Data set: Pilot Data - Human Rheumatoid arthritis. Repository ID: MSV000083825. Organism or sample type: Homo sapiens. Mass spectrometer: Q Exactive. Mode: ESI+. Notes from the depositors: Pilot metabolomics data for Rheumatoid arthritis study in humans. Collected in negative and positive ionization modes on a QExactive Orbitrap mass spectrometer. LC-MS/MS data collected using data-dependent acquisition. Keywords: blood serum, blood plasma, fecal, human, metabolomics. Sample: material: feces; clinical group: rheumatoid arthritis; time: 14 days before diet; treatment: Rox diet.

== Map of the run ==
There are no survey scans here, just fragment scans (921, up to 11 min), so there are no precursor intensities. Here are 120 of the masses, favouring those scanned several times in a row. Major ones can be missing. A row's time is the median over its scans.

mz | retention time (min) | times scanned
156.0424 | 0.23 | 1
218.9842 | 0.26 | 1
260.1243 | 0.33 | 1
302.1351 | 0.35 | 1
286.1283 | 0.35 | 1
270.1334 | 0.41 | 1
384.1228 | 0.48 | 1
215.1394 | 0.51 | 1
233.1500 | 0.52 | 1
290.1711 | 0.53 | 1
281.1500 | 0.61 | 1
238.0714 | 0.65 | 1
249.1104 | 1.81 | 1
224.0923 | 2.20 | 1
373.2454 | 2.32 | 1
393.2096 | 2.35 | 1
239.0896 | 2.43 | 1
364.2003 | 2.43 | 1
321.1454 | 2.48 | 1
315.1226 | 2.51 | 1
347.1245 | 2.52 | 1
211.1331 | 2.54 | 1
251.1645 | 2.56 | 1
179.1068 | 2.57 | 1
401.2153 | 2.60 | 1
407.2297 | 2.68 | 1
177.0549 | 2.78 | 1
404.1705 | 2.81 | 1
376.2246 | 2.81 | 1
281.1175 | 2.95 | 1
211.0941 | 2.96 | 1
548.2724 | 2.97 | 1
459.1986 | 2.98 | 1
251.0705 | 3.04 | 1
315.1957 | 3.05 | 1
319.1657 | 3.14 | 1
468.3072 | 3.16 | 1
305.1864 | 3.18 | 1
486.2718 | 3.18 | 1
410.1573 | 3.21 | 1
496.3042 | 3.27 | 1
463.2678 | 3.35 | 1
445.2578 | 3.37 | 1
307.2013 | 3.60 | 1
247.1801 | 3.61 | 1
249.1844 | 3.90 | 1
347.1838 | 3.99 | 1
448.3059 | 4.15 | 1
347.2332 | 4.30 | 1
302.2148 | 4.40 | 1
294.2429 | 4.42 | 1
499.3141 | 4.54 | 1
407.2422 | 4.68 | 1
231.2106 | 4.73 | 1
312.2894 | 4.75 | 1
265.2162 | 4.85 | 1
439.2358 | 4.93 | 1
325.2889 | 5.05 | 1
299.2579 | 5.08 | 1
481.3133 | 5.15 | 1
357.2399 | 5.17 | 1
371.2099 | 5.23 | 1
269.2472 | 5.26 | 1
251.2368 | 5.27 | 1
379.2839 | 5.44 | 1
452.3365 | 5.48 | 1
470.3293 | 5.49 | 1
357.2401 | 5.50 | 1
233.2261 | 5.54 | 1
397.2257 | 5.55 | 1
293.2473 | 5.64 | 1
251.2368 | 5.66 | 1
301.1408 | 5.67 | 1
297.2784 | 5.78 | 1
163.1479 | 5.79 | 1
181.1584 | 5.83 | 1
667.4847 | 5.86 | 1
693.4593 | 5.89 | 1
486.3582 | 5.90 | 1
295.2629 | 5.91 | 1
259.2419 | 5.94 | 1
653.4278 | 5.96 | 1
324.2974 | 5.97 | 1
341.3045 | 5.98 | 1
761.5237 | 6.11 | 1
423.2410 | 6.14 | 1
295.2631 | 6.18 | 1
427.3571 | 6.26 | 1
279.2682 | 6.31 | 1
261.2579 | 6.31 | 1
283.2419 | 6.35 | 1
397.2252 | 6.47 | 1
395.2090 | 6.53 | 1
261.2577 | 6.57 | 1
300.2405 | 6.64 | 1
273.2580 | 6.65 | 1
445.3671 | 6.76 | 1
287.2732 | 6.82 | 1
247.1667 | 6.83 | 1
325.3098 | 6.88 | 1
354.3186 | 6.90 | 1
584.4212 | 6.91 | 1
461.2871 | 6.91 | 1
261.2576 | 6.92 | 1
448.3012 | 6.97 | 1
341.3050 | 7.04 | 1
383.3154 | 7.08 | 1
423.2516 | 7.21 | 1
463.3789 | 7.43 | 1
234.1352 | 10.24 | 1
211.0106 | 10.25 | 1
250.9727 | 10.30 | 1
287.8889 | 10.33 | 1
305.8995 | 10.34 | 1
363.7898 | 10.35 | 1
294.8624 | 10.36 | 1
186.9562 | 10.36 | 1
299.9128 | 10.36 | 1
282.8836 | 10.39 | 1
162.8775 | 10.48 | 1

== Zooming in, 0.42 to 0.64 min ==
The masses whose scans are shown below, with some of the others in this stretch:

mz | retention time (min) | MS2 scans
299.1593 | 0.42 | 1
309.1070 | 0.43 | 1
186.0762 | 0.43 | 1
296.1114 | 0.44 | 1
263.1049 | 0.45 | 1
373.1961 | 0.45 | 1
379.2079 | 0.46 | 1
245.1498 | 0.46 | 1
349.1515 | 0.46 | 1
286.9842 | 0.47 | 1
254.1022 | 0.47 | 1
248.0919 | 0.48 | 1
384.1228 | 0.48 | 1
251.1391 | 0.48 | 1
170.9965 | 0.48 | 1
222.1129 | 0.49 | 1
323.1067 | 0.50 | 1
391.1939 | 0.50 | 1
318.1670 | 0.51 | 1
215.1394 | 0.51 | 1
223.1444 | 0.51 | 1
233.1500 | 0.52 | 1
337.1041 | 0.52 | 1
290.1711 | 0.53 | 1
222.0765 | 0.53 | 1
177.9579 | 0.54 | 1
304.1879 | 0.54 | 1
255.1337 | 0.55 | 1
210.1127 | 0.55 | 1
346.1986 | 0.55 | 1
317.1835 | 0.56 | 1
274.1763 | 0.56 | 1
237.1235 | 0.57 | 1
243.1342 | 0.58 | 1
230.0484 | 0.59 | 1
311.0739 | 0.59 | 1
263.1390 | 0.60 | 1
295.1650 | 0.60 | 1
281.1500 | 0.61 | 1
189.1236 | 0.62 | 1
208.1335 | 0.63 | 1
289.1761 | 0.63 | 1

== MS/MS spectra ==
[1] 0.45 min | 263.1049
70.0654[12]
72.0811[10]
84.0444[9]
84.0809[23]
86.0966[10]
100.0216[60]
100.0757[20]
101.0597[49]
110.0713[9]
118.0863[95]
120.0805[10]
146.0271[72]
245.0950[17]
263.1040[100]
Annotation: Precursor loses H2O to 245.0950. By mass alone: 120.0805 C8H10N+, 118.0863 C5H12NO2+, 110.0713 C5H8N3+, 101.0597 C5H9O2+, 100.0757 C5H10NO+, 86.0966 C5H12N+, 84.0809 C5H10N+, 84.0444 C4H6NO+, 72.0811 C4H10N+, 70.0654 C4H8N+. No confident formula. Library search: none.

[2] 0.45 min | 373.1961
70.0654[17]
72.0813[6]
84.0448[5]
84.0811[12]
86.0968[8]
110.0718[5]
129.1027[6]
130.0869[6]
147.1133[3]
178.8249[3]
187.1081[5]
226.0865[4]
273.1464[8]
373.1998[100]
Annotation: By mass alone: 147.1133 C6H15N2O2+, 129.1027 C6H13N2O+, 110.0718 C5H8N3+, 86.0968 C5H12N+, 84.0811 C5H10N+, 84.0448 C4H6NO+, 72.0813 C4H10N+, 70.0654 C4H8N+. No confident formula. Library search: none.

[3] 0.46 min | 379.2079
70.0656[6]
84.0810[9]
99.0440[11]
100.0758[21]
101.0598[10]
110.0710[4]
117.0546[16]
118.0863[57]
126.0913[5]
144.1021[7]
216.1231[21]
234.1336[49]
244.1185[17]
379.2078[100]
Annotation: Likely formula C16H30N2O8 ([M+H]+, ion C16H31N2O8+). Estimated probability 0.87.
Peaks: m/z 70.0656 C4H8N+; m/z 84.0810 C5H10N+; m/z 99.0440 C5H7O2+; m/z 100.0758 C5H10NO+; m/z 101.0598 C5H9O2+; m/z 117.0546 C5H9O3+; m/z 118.0863 C5H12NO2+; m/z 126.0913 C7H12NO+; m/z 144.1021 C7H14NO2+; m/z 216.1231 C10H18NO4+; m/z 234.1336 C10H20NO5+; m/z 244.1185 C11H18NO5+; m/z 379.2078 precursor

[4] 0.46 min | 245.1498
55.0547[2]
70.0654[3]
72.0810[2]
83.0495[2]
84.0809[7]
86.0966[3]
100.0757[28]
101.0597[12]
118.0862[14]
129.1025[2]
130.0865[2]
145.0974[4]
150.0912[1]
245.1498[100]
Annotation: Composition C11H21N2O4+; not identified further. Estimated probability 1.00. Likely class: Carboxylic acids and derivatives.
Peaks: m/z 55.0547 C4H7+; m/z 70.0654 C4H8N+; m/z 72.0810 C4H10N+; m/z 83.0495 C5H7O+; m/z 84.0809 C5H10N+; m/z 86.0966 C5H12N+; m/z 100.0757 C5H10NO+; m/z 101.0597 C5H9O2+; m/z 118.0862 C5H12NO2+; m/z 129.1025 C6H13N2O+; m/z 130.0865 C6H12NO2+; m/z 145.0974 C6H13N2O2+; m/z 150.0912 C9H12NO+; m/z 245.1498 precursor

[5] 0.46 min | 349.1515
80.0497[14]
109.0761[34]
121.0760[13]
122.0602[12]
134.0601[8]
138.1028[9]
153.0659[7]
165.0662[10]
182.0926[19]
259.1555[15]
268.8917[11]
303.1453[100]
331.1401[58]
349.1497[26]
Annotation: Ion formula probably C16H21N4O5+. Estimated probability 0.54.
Peaks: m/z 80.0497 C5H6N+; m/z 109.0761 C6H9N2+; m/z 121.0760 C7H9N2+; m/z 122.0602 C7H8NO+; m/z 134.0601 C8H8NO+; m/z 138.1028 C7H12N3+; m/z 153.0659 C7H9N2O2+; m/z 165.0662 C8H9N2O2+; m/z 182.0926 C8H12N3O2+; m/z 259.1555 C14H19N4O+ loss of C2H2O4; m/z 303.1453 C15H19N4O3+ loss of CH2O2; m/z 331.1401 C16H19N4O4+ loss of H2O; m/z 349.1497 precursor

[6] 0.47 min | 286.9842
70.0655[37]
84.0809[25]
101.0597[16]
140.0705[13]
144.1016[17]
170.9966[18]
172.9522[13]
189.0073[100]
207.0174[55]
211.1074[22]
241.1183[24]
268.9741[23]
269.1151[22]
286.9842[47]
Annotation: Precursor loses H2O to 268.9741, HPO3 to 207.0174, H3PO4 to 189.0073. By mass alone: 84.0809 C5H10N+, 70.0655 C4H8N+. No confident formula. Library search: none.

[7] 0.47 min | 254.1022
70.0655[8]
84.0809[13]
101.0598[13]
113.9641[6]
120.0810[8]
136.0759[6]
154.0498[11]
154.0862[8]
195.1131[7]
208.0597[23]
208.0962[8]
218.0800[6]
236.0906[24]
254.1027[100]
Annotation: Likely formula C12H15NO5 ([M+H]+, ion C12H16NO5+). Estimated probability 0.92.
Peaks: m/z 70.0655 C4H8N+; m/z 84.0809 C5H10N+; m/z 101.0598 C5H9O2+; m/z 120.0810 C8H10N+; m/z 136.0759 C8H10NO+; m/z 154.0498 C7H8NO3+; m/z 154.0862 C8H12NO2+; m/z 208.0597 C10H10NO4+ loss of C2H6O; m/z 208.0962 C11H14NO3+ loss of CH2O2; m/z 254.1027 precursor

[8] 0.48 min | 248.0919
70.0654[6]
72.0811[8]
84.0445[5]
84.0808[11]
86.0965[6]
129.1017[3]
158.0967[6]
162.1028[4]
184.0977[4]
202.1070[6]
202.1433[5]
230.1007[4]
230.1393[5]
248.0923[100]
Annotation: Formula candidates: C13H14NO4+ 0.54. Top candidate: [M+H]+ of C13H13NO4. Assuming C13H14NO4+: assigned ions: 158.0967 C11H12N+, 84.0808 C5H10N+, 84.0445 C4H6NO+, 70.0654 C4H8N+. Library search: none.

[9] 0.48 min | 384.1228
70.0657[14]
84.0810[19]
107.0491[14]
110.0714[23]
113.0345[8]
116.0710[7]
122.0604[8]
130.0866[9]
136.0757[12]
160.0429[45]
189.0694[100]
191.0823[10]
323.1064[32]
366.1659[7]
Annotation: Tentatively amoxicilloic acid, CC1(C)SC(C(NC(=O)C(N)c2ccc(O)cc2)C(=O)O)NC1C(=O)O or a related isomer (C16H21N3O6S, [M+H]+). This scan alone may not settle the call. Estimated probability 0.54.
Peaks: m/z 70.0657 C4H8N+; m/z 84.0810 C5H10N+; m/z 107.0491 C7H7O+; m/z 110.0714 C5H8N3+; m/z 113.0345 C4H5N2O2+; m/z 116.0710 C5H10NO2+; m/z 122.0604 C7H8NO+; m/z 130.0866 C6H12NO2+; m/z 136.0757 C8H10NO+; m/z 160.0429 C6H10NO2S+; m/z 191.0823 C10H11N2O2+; m/z 323.1064 C15H19N2O4S+ loss of CH3NO2

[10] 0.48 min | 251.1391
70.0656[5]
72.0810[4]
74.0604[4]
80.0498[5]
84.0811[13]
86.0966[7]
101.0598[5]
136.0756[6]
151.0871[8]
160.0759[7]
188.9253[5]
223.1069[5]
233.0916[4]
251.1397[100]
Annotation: Ion formula probably C13H19N2O3+. Estimated probability 0.75.
Peaks: m/z 70.0656 C4H8N+; m/z 72.0810 C4H10N+; m/z 74.0604 C3H8NO+; m/z 80.0498 C5H6N+; m/z 84.0811 C5H10N+; m/z 86.0966 C5H12N+; m/z 101.0598 C5H9O2+; m/z 136.0756 C8H10NO+; m/z 151.0871 C8H11N2O+; m/z 160.0759 C10H10NO+ loss of C3H9NO2; m/z 223.1069 C11H15N2O3+ loss of C2H4; m/z 251.1397 precursor

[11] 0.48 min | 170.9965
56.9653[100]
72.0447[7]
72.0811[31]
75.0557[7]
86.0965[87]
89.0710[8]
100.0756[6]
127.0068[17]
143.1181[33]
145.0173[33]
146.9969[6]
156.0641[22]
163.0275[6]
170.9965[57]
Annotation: Precursor loses CO2 to 127.0068. No confident formula. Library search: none.

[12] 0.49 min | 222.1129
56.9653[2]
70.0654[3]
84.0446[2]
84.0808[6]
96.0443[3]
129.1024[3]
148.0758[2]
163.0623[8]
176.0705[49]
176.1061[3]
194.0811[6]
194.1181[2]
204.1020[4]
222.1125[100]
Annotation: Composition C12H16NO3+; not identified further. Estimated probability 0.92.
Peaks: m/z 70.0654 C4H8N+; m/z 84.0446 C4H6NO+; m/z 84.0808 C5H10N+; m/z 96.0443 C5H6NO+; m/z 148.0758 C9H10NO+ loss of C3H6O2; m/z 163.0623 C9H9NO2+•; m/z 176.0705 C10H10NO2+ loss of C2H6O; m/z 176.1061 C11H14NO+ loss of CH2O2; m/z 194.0811 C10H12NO3+ loss of C2H4; m/z 194.1181 C11H16NO2+ loss of CO; m/z 204.1020 C12H14NO2+ loss of H2O; m/z 222.1125 precursor

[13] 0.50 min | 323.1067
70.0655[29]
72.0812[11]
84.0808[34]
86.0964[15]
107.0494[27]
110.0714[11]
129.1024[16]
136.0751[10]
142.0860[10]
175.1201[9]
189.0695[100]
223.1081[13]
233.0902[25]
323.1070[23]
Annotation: By mass alone: 142.0860 C7H12NO2+, 129.1024 C6H13N2O+, 110.0714 C5H8N3+, 107.0494 C7H7O+, 86.0964 C5H12N+, 84.0808 C5H10N+, 72.0812 C4H10N+, 70.0655 C4H8N+. No confident formula. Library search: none.

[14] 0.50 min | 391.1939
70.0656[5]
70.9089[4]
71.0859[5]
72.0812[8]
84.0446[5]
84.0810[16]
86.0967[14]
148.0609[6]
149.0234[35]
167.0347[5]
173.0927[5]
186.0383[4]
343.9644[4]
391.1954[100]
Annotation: By mass alone: 173.0927 C7H13N2O3+, 148.0609 C5H10NO4+, 86.0967 C5H12N+, 84.0810 C5H10N+, 84.0446 C4H6NO+, 72.0812 C4H10N+, 71.0859 C5H11+, 70.0656 C4H8N+. No confident formula. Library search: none.

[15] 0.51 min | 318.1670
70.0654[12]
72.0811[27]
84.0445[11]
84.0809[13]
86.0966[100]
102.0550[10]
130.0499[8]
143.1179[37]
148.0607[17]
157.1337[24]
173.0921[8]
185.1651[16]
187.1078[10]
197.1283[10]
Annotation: Likely formula C13H23N3O6 ([M+H]+, ion C13H24N3O6+). Estimated probability 0.97. Likely class: Polypeptides.
Peaks: m/z 70.0654 C4H8N+; m/z 72.0811 C4H10N+; m/z 84.0445 C4H6NO+; m/z 84.0809 C5H10N+; m/z 86.0966 C5H12N+; m/z 102.0550 C4H8NO2+; m/z 130.0499 C5H8NO3+; m/z 143.1179 C7H15N2O+; m/z 148.0607 C5H10NO4+; m/z 157.1337 C8H17N2O+; m/z 173.0921 C7H13N2O3+; m/z 185.1651 C10H21N2O+; m/z 187.1078 C8H15N2O3+; m/z 197.1283 C10H17N2O2+

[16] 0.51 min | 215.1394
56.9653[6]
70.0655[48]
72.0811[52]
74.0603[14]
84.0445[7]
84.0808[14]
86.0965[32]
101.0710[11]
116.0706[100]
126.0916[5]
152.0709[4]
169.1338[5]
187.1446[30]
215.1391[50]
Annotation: Likely Valylproline, CC(C)C(N)C(=O)N1CCCC1C(=O)O or a close isomer (C10H18N2O3, [M+H]+). Estimated probability 0.70. Likely class: Carboxylic acids and derivatives.
Peaks: m/z 70.0655 C4H8N+; m/z 72.0811 C4H10N+; m/z 74.0603 C3H8NO+; m/z 84.0445 C4H6NO+; m/z 84.0808 C5H10N+; m/z 86.0965 C5H12N+; m/z 101.0710 C4H9N2O+; m/z 116.0706 C5H10NO2+ loss of C5H9NO; m/z 126.0916 C7H12NO+ loss of C3H7NO2; m/z 152.0709 C8H10NO2+; m/z 169.1338 C9H17N2O+ loss of CH2O2; m/z 187.1446 C9H19N2O2+ loss of CO; m/z 215.1391 precursor

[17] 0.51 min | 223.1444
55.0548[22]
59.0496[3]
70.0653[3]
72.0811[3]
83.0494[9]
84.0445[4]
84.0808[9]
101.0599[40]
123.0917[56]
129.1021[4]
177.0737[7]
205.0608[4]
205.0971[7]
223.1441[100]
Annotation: Ion formula probably C12H19N2O2+. This scan alone may not settle the call. Estimated probability 0.81.
Peaks: m/z 55.0548 C4H7+; m/z 59.0496 C3H7O+; m/z 70.0653 C4H8N+; m/z 72.0811 C4H10N+; m/z 83.0494 C5H7O+; m/z 84.0445 C4H6NO+; m/z 84.0808 C5H10N+; m/z 101.0599 C5H9O2+; m/z 123.0917 C7H11N2+; m/z 129.1021 C6H13N2O+ loss of C6H6O; m/z 223.1441 precursor

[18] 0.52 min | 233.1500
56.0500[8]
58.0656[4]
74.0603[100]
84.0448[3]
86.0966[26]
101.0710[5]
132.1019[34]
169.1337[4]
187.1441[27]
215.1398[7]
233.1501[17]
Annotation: Likely formula C10H20N2O4 ([M+H]+, ion C10H21N2O4+). Estimated probability 0.99. Likely class: Carboxylic acids and derivatives.
Peaks: m/z 56.0500 C3H6N+; m/z 74.0603 C3H8NO+; m/z 86.0966 C5H12N+; m/z 101.0710 C4H9N2O+; m/z 132.1019 C6H14NO2+; m/z 187.1441 C9H19N2O2+ loss of CH2O2; m/z 215.1398 C10H19N2O3+ loss of H2O; m/z 233.1501 precursor

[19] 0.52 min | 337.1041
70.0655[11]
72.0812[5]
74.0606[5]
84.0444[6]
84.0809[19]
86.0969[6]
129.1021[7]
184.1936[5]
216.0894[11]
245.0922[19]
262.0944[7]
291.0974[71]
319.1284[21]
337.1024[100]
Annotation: Ion formula probably C15H17N2O7+. Estimated probability 0.66.
Peaks: m/z 70.0655 C4H8N+; m/z 72.0812 C4H10N+; m/z 74.0606 C3H8NO+; m/z 84.0444 C4H6NO+; m/z 84.0809 C5H10N+; m/z 86.0969 C5H12N+; m/z 216.0894 C12H12N2O2+•; m/z 245.0922 C13H13N2O3+ loss of C2H4O4; m/z 291.0974 C14H15N2O5+ loss of CH2O2; m/z 337.1024 precursor

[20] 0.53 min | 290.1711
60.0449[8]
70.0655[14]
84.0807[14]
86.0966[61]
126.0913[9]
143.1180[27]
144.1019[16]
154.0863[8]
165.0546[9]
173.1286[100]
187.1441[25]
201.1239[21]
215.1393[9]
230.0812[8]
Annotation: Likely formula C12H23N3O5 ([M+H]+, ion C12H24N3O5+). Estimated probability 0.92.
Peaks: m/z 60.0449 C2H6NO+; m/z 70.0655 C4H8N+; m/z 84.0807 C5H10N+; m/z 86.0966 C5H12N+; m/z 126.0913 C7H12NO+; m/z 143.1180 C7H15N2O+; m/z 144.1019 C7H14NO2+; m/z 154.0863 C8H12NO2+; m/z 165.0546 C9H9O3+; m/z 173.1286 C8H17N2O2+; m/z 187.1441 C9H19N2O2+; m/z 201.1239 C9H17N2O3+ loss of C3H7NO2; m/z 215.1393 C10H19N2O3+ loss of C2H5NO2
Possible structures for C12H23N3O5 [M+H]+ (probability): Gly-Thr-Ile, CCC(C)C(NC(=O)C(NC(=O)CN)C(C)O)C(=O)O: 0.08; Ser-Ala-Ile, CCC(C)C(NC(=O)C(C)NC(=O)C(N)CO)C(=O)O: 0.04; Gly-Ile-Thr, CCC(C)C(NC(=O)CN)C(=O)NC(C(=O)O)C(C)O: 0.04; not listed: 0.84

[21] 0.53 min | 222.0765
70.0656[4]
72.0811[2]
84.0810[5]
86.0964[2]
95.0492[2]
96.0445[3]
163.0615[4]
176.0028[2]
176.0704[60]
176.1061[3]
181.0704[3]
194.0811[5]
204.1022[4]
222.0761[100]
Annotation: Precursor loses CH2O2 to 176.0704. Formula candidates: C11H12NO4+ 0.80. Top candidate: [M+H]+ of C11H11NO4. Assuming C11H12NO4+: fragment formulas: 194.0811 C10H12NO3+, 176.0704 C10H10NO2+, 96.0445 C5H6NO+, 70.0656 C4H8N+. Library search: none.

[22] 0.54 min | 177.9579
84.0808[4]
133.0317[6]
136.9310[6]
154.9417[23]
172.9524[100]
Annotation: Reads as inorganic or metal-containing ion. Estimated probability 0.80.

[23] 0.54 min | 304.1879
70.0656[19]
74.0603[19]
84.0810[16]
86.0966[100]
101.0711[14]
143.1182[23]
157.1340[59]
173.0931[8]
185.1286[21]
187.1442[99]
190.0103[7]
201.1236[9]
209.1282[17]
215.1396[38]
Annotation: Likely formula C13H25N3O5 ([M+H]+, ion C13H26N3O5+). Estimated probability 0.96. Likely class: Polypeptides.
Peaks: m/z 70.0656 C4H8N+; m/z 74.0603 C3H8NO+; m/z 84.0810 C5H10N+; m/z 86.0966 C5H12N+; m/z 101.0711 C4H9N2O+; m/z 143.1182 C7H15N2O+; m/z 157.1340 C8H17N2O+; m/z 173.0931 C7H13N2O3+; m/z 185.1286 C9H17N2O2+; m/z 187.1442 C9H19N2O2+; m/z 201.1236 C9H17N2O3+; m/z 209.1282 C11H17N2O2+; m/z 215.1396 C10H19N2O3+ loss of C3H7NO2
Possible structures for C13H25N3O5 [M+H]+ (probability): Ile-Ala-Thr, CCC(C)C(N)C(=O)NC(C)C(=O)NC(C(=O)O)C(C)O: 0.23; Leu-Ala-Thr, CC(C)CC(N)C(=O)NC(C)C(=O)NC(C(=O)O)C(C)O: 0.06; not listed: 0.71

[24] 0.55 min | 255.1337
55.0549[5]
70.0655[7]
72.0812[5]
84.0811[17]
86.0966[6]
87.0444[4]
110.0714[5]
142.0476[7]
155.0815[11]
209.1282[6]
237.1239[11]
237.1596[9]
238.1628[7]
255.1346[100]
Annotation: Composition C12H19N2O4+; not identified further. Estimated probability 0.97.
Peaks: m/z 55.0549 C4H7+; m/z 70.0655 C4H8N+; m/z 72.0812 C4H10N+; m/z 84.0811 C5H10N+; m/z 86.0966 C5H12N+; m/z 87.0444 C4H7O2+; m/z 155.0815 C7H11N2O2+; m/z 209.1282 C11H17N2O2+ loss of CH2O2; m/z 237.1239 C12H17N2O3+ loss of H2O; m/z 255.1346 precursor

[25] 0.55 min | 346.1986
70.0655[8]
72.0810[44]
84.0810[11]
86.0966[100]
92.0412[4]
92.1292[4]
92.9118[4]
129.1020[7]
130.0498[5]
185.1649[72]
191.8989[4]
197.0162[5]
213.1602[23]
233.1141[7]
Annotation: Likely formula C15H27N3O6 ([M+H]+, ion C15H28N3O6+). Estimated probability 0.96. Likely class: Polypeptides.
Peaks: m/z 70.0655 C4H8N+; m/z 72.0810 C4H10N+; m/z 84.0810 C5H10N+; m/z 86.0966 C5H12N+; m/z 129.1020 C6H13N2O+; m/z 130.0498 C5H8NO3+; m/z 185.1649 C10H21N2O+; m/z 213.1602 C11H21N2O2+; m/z 233.1141 C9H17N2O5+

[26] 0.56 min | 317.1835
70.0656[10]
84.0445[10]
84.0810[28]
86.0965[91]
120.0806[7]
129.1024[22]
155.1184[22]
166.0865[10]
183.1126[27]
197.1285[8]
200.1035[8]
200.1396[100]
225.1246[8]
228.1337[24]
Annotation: By mass alone: 166.0865 C9H12NO2+, 155.1184 C8H15N2O+, 129.1024 C6H13N2O+, 120.0806 C8H10N+, 86.0965 C5H12N+, 84.0810 C5H10N+, 84.0445 C4H6NO+, 70.0656 C4H8N+. No confident formula. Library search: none.

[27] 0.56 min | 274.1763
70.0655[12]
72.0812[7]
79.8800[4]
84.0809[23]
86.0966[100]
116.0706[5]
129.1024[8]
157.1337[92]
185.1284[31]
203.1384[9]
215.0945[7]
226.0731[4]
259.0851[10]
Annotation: Likely formula C12H23N3O4 ([M+H]+, ion C12H24N3O4+). Estimated probability 0.97. Likely class: Polypeptides.
Peaks: m/z 70.0655 C4H8N+; m/z 72.0812 C4H10N+; m/z 84.0809 C5H10N+; m/z 86.0966 C5H12N+; m/z 116.0706 C5H10NO2+; m/z 129.1024 C6H13N2O+; m/z 157.1337 C8H17N2O+; m/z 185.1284 C9H17N2O2+ loss of C3H7NO2; m/z 203.1384 C9H19N2O3+ loss of C3H5NO
Possible structures for C12H23N3O4 [M+H]+ (probability): Ile-Ala-Ala, CCC(C)C(N)C(=O)NC(C)C(=O)NC(C)C(=O)O: 0.15; Leu-Ala-Ala, CC(C)CC(N)C(=O)NC(C)C(=O)NC(C)C(=O)O: 0.11; not listed: 0.74

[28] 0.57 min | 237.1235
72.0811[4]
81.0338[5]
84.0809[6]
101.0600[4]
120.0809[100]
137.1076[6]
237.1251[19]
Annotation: Composition C12H17N2O3+; not identified further. Estimated probability 1.00. Likely class: Carboxylic acids and derivatives.
Peaks: m/z 72.0811 C4H10N+; m/z 81.0338 C5H5O+; m/z 84.0809 C5H10N+; m/z 101.0600 C5H9O2+; m/z 120.0809 C8H10N+; m/z 137.1076 C8H13N2+; m/z 237.1251 precursor

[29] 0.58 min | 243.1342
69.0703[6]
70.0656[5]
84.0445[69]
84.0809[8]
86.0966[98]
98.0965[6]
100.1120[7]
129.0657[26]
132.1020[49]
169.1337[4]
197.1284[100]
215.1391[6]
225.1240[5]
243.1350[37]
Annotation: Likely formula C11H18N2O4 ([M+H]+, ion C11H19N2O4+). Estimated probability 0.83. Likely class: Carboxylic acids and derivatives.
Peaks: m/z 69.0703 C5H9+; m/z 70.0656 C4H8N+; m/z 84.0445 C4H6NO+; m/z 84.0809 C5H10N+; m/z 86.0966 C5H12N+; m/z 98.0965 C6H12N+; m/z 100.1120 C6H14N+; m/z 129.0657 C5H9N2O2+; m/z 132.1020 C6H14NO2+; m/z 169.1337 C9H17N2O+ loss of C2H2O3; m/z 197.1284 C10H17N2O2+ loss of CH2O2; m/z 215.1391 C10H19N2O3+ loss of CO; m/z 225.1240 C11H17N2O3+ loss of H2O; m/z 243.1350 precursor
Possible structures for C11H18N2O4 [M+H]+ (probability): 3-(5-butan-2-yl-3,6-dioxopiperazin-2-yl)propanoic acid, CCC(C)C1NC(=O)C(CCC(=O)O)NC1=O: 0.07; PyroglutamylIsoleucine, CCC(C)C(NC(=O)C1CCC(=O)N1)C(=O)O: 0.06; Pyroglutamylleucine, CC(C)CC(NC(=O)C1CCC(=O)N1)C(=O)O: 0.05; not listed: 0.82

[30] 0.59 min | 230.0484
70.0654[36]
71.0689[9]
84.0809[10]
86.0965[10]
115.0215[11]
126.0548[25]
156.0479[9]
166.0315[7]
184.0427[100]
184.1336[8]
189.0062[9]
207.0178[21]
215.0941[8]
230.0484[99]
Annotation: Likely formula C9H11NO4S ([M+H]+, ion C9H12NO4S+). Estimated probability 0.75. Likely class: Carboxylic acids and derivatives.
Peaks: m/z 70.0654 C4H8N+; m/z 84.0809 C5H10N+; m/z 115.0215 C5H7OS+; m/z 126.0548 C6H8NO2+; m/z 156.0479 C7H10NOS+ loss of C2H2O3; m/z 166.0315 C8H8NOS+ loss of CH2O2 + H2O; m/z 184.0427 C8H10NO2S+ loss of CH2O2; m/z 230.0484 precursor
Possible structures for C9H11NO4S [M+H]+ (probability): CC1=C(C)C(=O)N(C(CS)C(=O)O)C1=O (in silico): 0.07; CC1=C(O)C(=O)C2(C)SCC(C(=O)O)N12: 0.05; not listed: 0.88

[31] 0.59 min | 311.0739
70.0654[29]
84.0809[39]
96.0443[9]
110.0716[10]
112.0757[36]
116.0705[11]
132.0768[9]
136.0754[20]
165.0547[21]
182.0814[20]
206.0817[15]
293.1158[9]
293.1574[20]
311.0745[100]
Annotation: By mass alone: 136.0754 C8H10NO+, 116.0705 C5H10NO2+, 110.0716 C5H8N3+, 96.0443 C5H6NO+, 84.0809 C5H10N+, 70.0654 C4H8N+. No confident formula. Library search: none.

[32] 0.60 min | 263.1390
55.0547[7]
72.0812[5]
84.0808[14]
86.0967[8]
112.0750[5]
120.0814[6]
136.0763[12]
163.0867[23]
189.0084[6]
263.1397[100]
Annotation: Composition C14H19N2O3+; not identified further. Estimated probability 0.97.
Peaks: m/z 55.0547 C4H7+; m/z 72.0812 C4H10N+; m/z 84.0808 C5H10N+; m/z 86.0967 C5H12N+; m/z 112.0750 C6H10NO+; m/z 120.0814 C8H10N+; m/z 136.0763 C8H10NO+; m/z 163.0867 C9H11N2O+; m/z 263.1397 precursor

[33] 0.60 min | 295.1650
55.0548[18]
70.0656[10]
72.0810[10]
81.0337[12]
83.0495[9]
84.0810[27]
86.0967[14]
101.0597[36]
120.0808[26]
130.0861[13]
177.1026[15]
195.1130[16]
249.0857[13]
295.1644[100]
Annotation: Composition C15H23N2O4+; not identified further. Estimated probability 0.97.
Peaks: m/z 55.0548 C4H7+; m/z 70.0656 C4H8N+; m/z 72.0810 C4H10N+; m/z 81.0337 C5H5O+; m/z 83.0495 C5H7O+; m/z 84.0810 C5H10N+; m/z 86.0967 C5H12N+; m/z 101.0597 C5H9O2+; m/z 120.0808 C8H10N+; m/z 130.0861 C6H12NO2+; m/z 177.1026 C10H13N2O+; m/z 195.1130 C10H15N2O2+; m/z 295.1644 precursor
Possible structures for C15H22N2O4 [M+H]+ (probability): NCCCCC(NC(Cc1ccccc1)C(=O)O)C(=O)O: 0.11; not listed: 0.89

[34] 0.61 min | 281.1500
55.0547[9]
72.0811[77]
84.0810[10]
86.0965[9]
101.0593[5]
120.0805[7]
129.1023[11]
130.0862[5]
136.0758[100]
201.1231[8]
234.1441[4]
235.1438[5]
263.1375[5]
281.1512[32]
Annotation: Tentatively Val-Tyr, CC(C)C(N)C(=O)NC(Cc1ccc(O)cc1)C(=O)O or a related isomer (C14H20N2O4, [M+H]+). Estimated probability 0.66. Likely class: Carboxylic acids and derivatives.
Peaks: m/z 55.0547 C4H7+; m/z 72.0811 C4H10N+; m/z 84.0810 C5H10N+; m/z 86.0965 C5H12N+; m/z 101.0593 C5H9O2+; m/z 120.0805 C8H10N+; m/z 129.1023 C6H13N2O+; m/z 130.0862 C6H12NO2+; m/z 136.0758 C8H10NO+; m/z 201.1231 C9H17N2O3+ loss of C5H4O; m/z 235.1438 C13H19N2O2+ loss of CH2O2; m/z 281.1512 precursor
Possible structures for C14H20N2O4 [M+H]+ (probability): Val-Tyr, CC(C)C(N)C(=O)NC(Cc1ccc(O)cc1)C(=O)O: 0.21; Tyrosyl-Valine, CC(C)C(NC(=O)C(N)Cc1ccc(O)cc1)C(=O)O: 0.05; not listed: 0.74

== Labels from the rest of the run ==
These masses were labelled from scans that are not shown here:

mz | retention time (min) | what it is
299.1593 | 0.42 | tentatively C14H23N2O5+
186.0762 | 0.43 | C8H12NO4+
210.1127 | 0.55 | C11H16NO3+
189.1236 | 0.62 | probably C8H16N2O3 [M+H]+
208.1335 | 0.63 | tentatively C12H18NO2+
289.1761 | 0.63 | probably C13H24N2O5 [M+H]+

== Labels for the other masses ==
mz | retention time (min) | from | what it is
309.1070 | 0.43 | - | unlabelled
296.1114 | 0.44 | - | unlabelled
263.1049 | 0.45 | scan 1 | unlabelled
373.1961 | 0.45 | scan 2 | unlabelled
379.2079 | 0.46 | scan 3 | probably C16H30N2O8 [M+H]+
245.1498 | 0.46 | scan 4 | C11H21N2O4+
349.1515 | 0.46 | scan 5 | tentatively C16H21N4O5+
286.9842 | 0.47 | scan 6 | unlabelled
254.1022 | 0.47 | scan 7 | probably C12H15NO5 [M+H]+
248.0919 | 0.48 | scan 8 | unlabelled
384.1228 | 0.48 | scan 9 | tentatively amoxicilloic acid or an isomer, C16H21N3O6S [M+H]+
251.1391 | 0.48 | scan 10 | tentatively C13H19N2O3+
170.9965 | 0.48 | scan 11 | unlabelled
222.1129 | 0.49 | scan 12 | C12H16NO3+
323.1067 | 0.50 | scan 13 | unlabelled
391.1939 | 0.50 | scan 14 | unlabelled
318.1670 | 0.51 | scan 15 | probably C13H23N3O6 [M+H]+
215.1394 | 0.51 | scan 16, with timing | likely Valylproline or an isomer, C10H18N2O3 [M+H]+, though it may just be [M+H-H2O]+ of the molecule that gives 233.1500 (C10H20N2O4)
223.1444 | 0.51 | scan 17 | tentatively C12H19N2O2+
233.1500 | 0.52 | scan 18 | probably C10H20N2O4 [M+H]+
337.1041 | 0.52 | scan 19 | tentatively C15H17N2O7+
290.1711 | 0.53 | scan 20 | probably C12H23N3O5 [M+H]+
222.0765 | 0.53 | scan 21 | unlabelled
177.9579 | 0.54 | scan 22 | probably an inorganic or metal-containing ion
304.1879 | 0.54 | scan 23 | probably C13H25N3O5 [M+H]+
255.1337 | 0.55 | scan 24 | C12H19N2O4+
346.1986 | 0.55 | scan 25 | probably C15H27N3O6 [M+H]+
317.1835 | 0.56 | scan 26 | unlabelled
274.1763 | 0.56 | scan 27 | probably C12H23N3O4 [M+H]+
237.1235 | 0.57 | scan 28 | C12H17N2O3+
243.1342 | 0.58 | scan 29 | probably C11H18N2O4 [M+H]+
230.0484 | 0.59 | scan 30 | probably C9H11NO4S [M+H]+
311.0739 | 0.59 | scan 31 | unlabelled
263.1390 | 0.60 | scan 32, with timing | probably [M+H-H2O]+ of the molecule that gives 281.1500 (tentatively Val-Tyr or an isomer)
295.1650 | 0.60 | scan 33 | C15H23N2O4+
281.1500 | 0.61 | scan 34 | tentatively Val-Tyr or an isomer, C14H20N2O4 [M+H]+

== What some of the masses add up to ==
- At 0.61 min, 2 masses probably come from one molecule, tentatively Val-Tyr or an isomer (C14H20N2O4): 281.1500 [M+H]+ and 263.1390 [M+H-H2O]+.